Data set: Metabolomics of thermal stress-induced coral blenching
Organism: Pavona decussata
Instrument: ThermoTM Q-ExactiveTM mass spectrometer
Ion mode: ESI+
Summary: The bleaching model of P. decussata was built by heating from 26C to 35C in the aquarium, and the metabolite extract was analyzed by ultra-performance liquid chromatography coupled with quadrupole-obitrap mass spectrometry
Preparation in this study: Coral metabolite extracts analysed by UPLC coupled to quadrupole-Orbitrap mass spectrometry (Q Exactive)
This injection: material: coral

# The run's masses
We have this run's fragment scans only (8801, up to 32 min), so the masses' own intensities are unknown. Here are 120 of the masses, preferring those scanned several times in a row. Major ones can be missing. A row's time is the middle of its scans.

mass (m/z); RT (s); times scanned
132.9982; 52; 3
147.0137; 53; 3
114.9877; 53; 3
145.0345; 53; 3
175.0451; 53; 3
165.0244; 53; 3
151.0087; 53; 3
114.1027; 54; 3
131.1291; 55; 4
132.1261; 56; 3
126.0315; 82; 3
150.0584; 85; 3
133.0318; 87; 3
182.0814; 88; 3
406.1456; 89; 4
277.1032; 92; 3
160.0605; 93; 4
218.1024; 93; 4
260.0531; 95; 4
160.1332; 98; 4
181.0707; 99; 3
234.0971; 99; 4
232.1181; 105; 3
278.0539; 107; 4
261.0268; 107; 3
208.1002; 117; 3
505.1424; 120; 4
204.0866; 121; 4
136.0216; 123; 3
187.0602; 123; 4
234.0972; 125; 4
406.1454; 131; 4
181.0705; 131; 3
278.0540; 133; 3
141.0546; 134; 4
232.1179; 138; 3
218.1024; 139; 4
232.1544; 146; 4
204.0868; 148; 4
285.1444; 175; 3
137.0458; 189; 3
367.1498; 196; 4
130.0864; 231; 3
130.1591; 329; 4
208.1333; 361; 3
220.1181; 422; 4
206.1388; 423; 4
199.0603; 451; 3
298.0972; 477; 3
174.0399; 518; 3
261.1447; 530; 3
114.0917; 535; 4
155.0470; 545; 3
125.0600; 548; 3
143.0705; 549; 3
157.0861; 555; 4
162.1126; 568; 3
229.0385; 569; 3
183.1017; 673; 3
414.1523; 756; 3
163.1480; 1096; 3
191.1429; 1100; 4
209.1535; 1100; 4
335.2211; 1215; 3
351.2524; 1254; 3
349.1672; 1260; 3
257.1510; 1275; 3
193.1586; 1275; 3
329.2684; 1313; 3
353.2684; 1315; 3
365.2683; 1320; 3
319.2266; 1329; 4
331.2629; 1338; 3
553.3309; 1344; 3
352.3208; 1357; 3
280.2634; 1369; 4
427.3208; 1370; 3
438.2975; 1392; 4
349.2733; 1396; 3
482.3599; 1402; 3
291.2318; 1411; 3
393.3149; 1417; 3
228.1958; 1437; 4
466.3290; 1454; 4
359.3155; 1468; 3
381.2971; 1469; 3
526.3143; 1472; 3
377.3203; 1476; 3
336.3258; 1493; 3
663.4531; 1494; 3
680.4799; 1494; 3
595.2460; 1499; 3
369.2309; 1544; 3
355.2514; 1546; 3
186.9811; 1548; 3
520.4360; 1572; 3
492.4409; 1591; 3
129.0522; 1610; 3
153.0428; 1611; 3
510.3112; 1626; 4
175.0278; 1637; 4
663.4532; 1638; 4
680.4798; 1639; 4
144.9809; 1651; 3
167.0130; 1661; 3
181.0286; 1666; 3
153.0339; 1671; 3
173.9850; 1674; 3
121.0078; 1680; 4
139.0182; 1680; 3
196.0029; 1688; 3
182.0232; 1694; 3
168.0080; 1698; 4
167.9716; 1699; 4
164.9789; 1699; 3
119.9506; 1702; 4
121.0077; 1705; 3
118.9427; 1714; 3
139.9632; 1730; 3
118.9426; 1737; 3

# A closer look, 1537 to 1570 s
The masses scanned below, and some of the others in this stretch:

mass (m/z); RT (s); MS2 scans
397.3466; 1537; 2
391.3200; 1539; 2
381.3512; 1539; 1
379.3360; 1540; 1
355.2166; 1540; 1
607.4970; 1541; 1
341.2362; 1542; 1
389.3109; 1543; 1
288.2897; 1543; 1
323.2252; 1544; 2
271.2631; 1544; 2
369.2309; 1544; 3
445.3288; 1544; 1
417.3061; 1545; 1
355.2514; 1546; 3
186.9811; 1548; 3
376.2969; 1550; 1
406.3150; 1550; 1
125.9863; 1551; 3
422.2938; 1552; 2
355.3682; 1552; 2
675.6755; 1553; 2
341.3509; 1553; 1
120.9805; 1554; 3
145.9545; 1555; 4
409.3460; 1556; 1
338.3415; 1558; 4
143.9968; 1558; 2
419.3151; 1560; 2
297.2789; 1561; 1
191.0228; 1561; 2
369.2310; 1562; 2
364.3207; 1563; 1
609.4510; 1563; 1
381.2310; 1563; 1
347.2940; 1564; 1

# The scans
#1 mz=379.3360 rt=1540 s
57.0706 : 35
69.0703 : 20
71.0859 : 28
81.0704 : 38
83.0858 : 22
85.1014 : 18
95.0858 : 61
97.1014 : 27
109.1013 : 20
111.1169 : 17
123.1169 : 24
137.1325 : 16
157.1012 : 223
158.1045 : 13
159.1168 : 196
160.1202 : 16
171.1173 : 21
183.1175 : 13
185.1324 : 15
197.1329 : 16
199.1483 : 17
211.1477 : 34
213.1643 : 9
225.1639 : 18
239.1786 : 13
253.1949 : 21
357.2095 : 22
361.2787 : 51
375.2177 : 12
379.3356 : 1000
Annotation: The ion is C28H43+.
Ranked candidates: Cc1c2c(cc3c1CCC1(C)C3CCC1C(C)CCC(C)C(C)C)CC(O)CC2 as [M+H-H2O]+ 11%; CC(C)C(C)CCC(C)C1CCC2C3=C(CCC21C)C1(C)CCC(O)CC1=CC3O as [M+H-2H2O]+ (in silico) 5%; other 84%
Annotated peaks: 57.0706: C4H9+; 69.0703: C5H9+; 71.0859: C5H11+; 81.0704: C6H9+; 83.0858: C6H11+; 85.1014: C6H13+; 95.0858: C7H11+; 97.1014: C7H13+; 109.1013: C8H13+; 111.1169: C8H15+; 123.1169: C9H15+; 137.1325: C10H17+; 157.1012: C12H13+; 159.1168: C12H15+; 171.1173: C13H15+; 183.1175: C14H15+; 185.1324: C14H17+; 197.1329: C15H17+; 199.1483: C15H19+; 211.1477: C16H19+; 213.1643: C16H21+; 225.1639: C17H21+; 253.1949: C19H25+; 379.3356: C28H43+ (precursor)

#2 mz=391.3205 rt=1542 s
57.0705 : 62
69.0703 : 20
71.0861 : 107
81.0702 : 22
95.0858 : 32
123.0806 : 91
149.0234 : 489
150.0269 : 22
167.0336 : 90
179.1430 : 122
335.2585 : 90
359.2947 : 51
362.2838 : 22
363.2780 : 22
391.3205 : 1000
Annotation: Ion formula probably C25H43O3+.

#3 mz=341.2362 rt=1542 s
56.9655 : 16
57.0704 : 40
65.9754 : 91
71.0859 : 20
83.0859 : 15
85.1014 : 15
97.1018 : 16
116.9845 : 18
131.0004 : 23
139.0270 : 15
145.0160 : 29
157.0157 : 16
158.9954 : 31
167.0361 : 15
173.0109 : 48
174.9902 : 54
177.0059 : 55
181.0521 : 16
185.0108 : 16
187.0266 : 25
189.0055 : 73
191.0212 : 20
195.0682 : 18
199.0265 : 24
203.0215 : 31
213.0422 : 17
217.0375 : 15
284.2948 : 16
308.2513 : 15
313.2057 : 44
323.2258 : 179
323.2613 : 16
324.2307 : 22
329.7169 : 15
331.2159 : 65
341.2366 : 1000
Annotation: Losses from the precursor: H2O to 323.2258, C2H4 to 313.2057. Low-mass fragments fit 97.1018 C7H13+, 85.1014 C6H13+, 83.0859 C6H11+, 71.0859 C5H11+, 57.0704 C4H9+. No confident formula. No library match.

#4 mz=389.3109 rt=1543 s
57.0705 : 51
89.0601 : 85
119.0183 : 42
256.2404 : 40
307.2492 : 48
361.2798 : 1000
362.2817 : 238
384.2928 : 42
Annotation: Losses from the precursor: C2H4 to 361.2798. Low-mass fragments fit 89.0601 C4H9O2+, 57.0705 C4H9+. No confident formula. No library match.

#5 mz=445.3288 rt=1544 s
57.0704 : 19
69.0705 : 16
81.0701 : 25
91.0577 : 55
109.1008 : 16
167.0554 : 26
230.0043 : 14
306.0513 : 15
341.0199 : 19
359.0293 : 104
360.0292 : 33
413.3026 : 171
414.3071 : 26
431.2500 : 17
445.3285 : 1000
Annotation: Losses from the precursor: CH4O to 413.3026. Low-mass fragments fit 81.0701 C6H9+, 69.0705 C5H9+, 57.0704 C4H9+. No confident formula. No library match.

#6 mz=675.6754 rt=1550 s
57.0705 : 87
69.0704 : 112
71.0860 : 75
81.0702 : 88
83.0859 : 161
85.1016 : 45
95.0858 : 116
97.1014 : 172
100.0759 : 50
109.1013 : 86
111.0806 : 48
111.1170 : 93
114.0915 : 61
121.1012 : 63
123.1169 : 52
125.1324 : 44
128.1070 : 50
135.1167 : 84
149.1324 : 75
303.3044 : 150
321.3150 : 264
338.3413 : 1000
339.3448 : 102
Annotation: The ion is C44H87N2O2+. Likely class: Fatty Acyls.
Annotated peaks: 57.0705: C4H9+; 69.0704: C5H9+; 71.0860: C5H11+; 81.0702: C6H9+; 83.0859: C6H11+; 85.1016: C6H13+; 95.0858: C7H11+; 97.1014: C7H13+; 100.0759: C5H10NO+; 109.1013: C8H13+; 111.0806: C7H11O+; 111.1170: C8H15+; 114.0915: C6H12NO+; 121.1012: C9H13+; 123.1169: C9H15+; 125.1324: C9H17+; 128.1070: C7H14NO+; 135.1167: C10H15+; 149.1324: C11H17+; 303.3044: C22H39+; 321.3150: C22H41O+; 338.3413: C22H44NO+

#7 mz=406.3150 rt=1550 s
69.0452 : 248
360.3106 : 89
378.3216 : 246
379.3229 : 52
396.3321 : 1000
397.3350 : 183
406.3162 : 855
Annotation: Losses from the precursor: CO to 378.3216. Low-mass fragments fit 69.0452 C3H5N2+. No confident formula. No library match.

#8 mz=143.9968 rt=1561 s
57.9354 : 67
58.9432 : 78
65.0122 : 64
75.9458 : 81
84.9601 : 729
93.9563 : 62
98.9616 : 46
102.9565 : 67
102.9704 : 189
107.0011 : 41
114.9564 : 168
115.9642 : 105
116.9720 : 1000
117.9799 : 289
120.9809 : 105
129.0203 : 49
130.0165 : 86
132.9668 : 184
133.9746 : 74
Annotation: Reads as inorganic or metal-containing ion.

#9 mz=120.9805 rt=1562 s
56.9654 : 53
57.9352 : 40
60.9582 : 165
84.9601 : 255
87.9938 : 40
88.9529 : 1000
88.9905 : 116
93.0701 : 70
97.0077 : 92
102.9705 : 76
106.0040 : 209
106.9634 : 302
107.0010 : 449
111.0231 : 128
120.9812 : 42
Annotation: Losses from the precursor: 2 H2O to 84.9601. No confident formula. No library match.

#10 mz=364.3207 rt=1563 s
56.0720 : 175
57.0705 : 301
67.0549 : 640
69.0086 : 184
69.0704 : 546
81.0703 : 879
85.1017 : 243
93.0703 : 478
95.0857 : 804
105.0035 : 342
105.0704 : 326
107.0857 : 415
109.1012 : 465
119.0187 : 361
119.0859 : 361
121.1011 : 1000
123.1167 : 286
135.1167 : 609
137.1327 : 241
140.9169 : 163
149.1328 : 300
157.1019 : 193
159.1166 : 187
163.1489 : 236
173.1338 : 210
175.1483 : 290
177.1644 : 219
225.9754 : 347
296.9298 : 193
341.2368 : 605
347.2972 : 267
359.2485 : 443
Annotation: The ion is C23H42NO2+.
Annotated peaks: 57.0705: C4H9+; 67.0549: C5H7+; 69.0704: C5H9+; 81.0703: C6H9+; 85.1017: C6H13+; 93.0703: C7H9+; 95.0857: C7H11+; 105.0704: C8H9+; 107.0857: C8H11+; 109.1012: C8H13+; 119.0859: C9H11+; 121.1011: C9H13+; 123.1167: C9H15+; 135.1167: C10H15+; 137.1327: C10H17+; 149.1328: C11H17+; 157.1019: C12H13+; 159.1166: C12H15+; 163.1489: C12H19+; 175.1483: C13H19+; 177.1644: C13H21+

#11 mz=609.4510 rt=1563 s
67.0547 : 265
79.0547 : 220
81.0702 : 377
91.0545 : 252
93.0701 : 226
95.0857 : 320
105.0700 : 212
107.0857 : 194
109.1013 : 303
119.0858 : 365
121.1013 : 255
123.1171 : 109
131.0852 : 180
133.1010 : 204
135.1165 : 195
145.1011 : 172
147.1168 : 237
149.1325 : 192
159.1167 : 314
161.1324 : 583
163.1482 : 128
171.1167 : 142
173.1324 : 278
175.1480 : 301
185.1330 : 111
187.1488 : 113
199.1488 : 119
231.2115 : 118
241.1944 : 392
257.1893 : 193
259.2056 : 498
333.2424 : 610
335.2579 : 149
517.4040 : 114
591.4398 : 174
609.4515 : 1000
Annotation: Ion formula probably C39H61O5+.
Annotated peaks: 67.0547: C5H7+; 79.0547: C6H7+; 81.0702: C6H9+; 91.0545: C7H7+; 93.0701: C7H9+; 95.0857: C7H11+; 105.0700: C8H9+; 107.0857: C8H11+; 109.1013: C8H13+; 119.0858: C9H11+; 121.1013: C9H13+; 123.1171: C9H15+; 131.0852: C10H11+; 133.1010: C10H13+; 135.1165: C10H15+; 145.1011: C11H13+; 147.1168: C11H15+; 149.1325: C11H17+; 159.1167: C12H15+; 161.1324: C12H17+; 163.1482: C12H19+; 171.1167: C13H15+; 173.1324: C13H17+; 175.1480: C13H19+; 185.1330: C14H17+; 187.1488: C14H19+; 199.1488: C15H19+; 231.2115: C17H27+; 259.2056: C18H27O+; 333.2424: C21H33O3+; 335.2579: C21H35O3+; 517.4040: C36H53O2+ (loss of C3H8O3); 591.4398: C39H59O4+ (loss of H2O); 609.4515: C39H61O5+ (precursor)

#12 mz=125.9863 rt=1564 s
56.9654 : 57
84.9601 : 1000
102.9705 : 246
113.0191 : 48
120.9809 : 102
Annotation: Probably not a sample metabolite as such: calcium adduct ion, CaC3H4NO2+.

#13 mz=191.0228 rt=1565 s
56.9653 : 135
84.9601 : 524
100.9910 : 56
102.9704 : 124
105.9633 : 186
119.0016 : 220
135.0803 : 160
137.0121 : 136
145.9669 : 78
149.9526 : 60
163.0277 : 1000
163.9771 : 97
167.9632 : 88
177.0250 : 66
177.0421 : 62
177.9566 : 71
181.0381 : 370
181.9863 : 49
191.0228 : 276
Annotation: Probably not a sample metabolite as such: calcium adduct ion, CaC5H11O5+.

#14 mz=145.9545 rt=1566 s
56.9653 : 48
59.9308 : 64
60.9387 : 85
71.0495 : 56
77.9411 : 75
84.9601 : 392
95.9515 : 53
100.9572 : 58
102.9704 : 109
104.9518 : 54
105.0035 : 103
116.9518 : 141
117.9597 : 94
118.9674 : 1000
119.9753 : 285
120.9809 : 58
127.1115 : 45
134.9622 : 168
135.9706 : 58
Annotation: Reads as inorganic or metal-containing ion.

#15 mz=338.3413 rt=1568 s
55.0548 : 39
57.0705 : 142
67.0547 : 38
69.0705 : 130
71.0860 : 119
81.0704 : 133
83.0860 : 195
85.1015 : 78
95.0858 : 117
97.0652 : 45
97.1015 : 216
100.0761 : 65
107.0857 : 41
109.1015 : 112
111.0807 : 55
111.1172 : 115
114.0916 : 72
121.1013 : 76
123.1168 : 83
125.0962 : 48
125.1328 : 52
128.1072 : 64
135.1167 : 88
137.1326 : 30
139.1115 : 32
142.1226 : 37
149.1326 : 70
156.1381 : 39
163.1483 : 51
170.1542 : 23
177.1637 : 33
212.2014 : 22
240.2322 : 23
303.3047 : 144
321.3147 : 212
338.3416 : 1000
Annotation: Likely formula C22H43NO ([M+H]+, ion C22H44NO+). Likely class: Fatty Acyls.
Annotated peaks: 55.0548: C4H7+; 57.0705: C4H9+; 67.0547: C5H7+; 69.0705: C5H9+; 71.0860: C5H11+; 81.0704: C6H9+; 83.0860: C6H11+; 85.1015: C6H13+; 95.0858: C7H11+; 97.0652: C6H9O+; 97.1015: C7H13+; 100.0761: C5H10NO+; 107.0857: C8H11+; 109.1015: C8H13+; 111.0807: C7H11O+; 111.1172: C8H15+; 114.0916: C6H12NO+; 121.1013: C9H13+; 123.1168: C9H15+; 125.0962: C8H13O+; 125.1328: C9H17+; 128.1072: C7H14NO+; 135.1167: C10H15+; 137.1326: C10H17+; 139.1115: C9H15O+; 142.1226: C8H16NO+; 149.1326: C11H17+; 156.1381: C9H18NO+; 163.1483: C12H19+; 170.1542: C10H20NO+; 177.1637: C13H21+; 212.2014: C13H26NO+; 240.2322: C15H30NO+ (loss of C7H14); 303.3047: C22H39+ (loss of H2O + NH3); 321.3147: C22H41O+ (loss of NH3); 338.3416: C22H44NO+ (precursor)

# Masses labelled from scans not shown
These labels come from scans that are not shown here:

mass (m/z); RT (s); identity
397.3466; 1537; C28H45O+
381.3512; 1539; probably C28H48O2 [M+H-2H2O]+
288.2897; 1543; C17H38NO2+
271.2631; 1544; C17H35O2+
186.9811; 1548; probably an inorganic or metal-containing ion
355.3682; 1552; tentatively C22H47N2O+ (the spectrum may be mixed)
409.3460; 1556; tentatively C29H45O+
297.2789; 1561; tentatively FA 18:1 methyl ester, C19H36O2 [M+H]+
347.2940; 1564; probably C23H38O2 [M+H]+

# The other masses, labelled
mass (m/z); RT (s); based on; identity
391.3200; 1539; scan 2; tentatively C25H43O3+
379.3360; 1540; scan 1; C28H43+
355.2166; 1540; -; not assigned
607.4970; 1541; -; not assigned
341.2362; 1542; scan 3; not assigned
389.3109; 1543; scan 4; not assigned
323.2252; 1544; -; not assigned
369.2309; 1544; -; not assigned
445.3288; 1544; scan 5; not assigned
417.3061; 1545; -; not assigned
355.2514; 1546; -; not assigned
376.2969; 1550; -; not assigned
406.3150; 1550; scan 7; not assigned
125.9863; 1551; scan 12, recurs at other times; probably a calcium adduct ion (perhaps background, or a peak's tail)
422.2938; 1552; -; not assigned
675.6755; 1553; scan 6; C44H87N2O2+
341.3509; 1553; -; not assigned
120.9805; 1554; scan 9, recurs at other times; not assigned (perhaps background, or a peak's tail)
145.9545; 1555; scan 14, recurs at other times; probably an inorganic or metal-containing ion (perhaps background, or a peak's tail)
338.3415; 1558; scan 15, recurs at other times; probably C22H43NO [M+H]+ (perhaps background, or a peak's tail)
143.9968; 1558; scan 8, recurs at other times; probably an inorganic or metal-containing ion (perhaps background, or a peak's tail)
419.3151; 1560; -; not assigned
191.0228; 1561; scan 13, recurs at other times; probably a calcium adduct ion (perhaps background, or a peak's tail)
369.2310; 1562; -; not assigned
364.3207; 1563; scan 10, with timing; probably [M+NH4]+ of the molecule that gives 347.2940 (C23H38O2)
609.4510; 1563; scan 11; tentatively C39H61O5+
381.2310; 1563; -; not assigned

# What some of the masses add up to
- At 1564 s, 2 masses probably come from one molecule, C23H38O2: 347.2940 [M+H]+ and 364.3207 [M+NH4]+.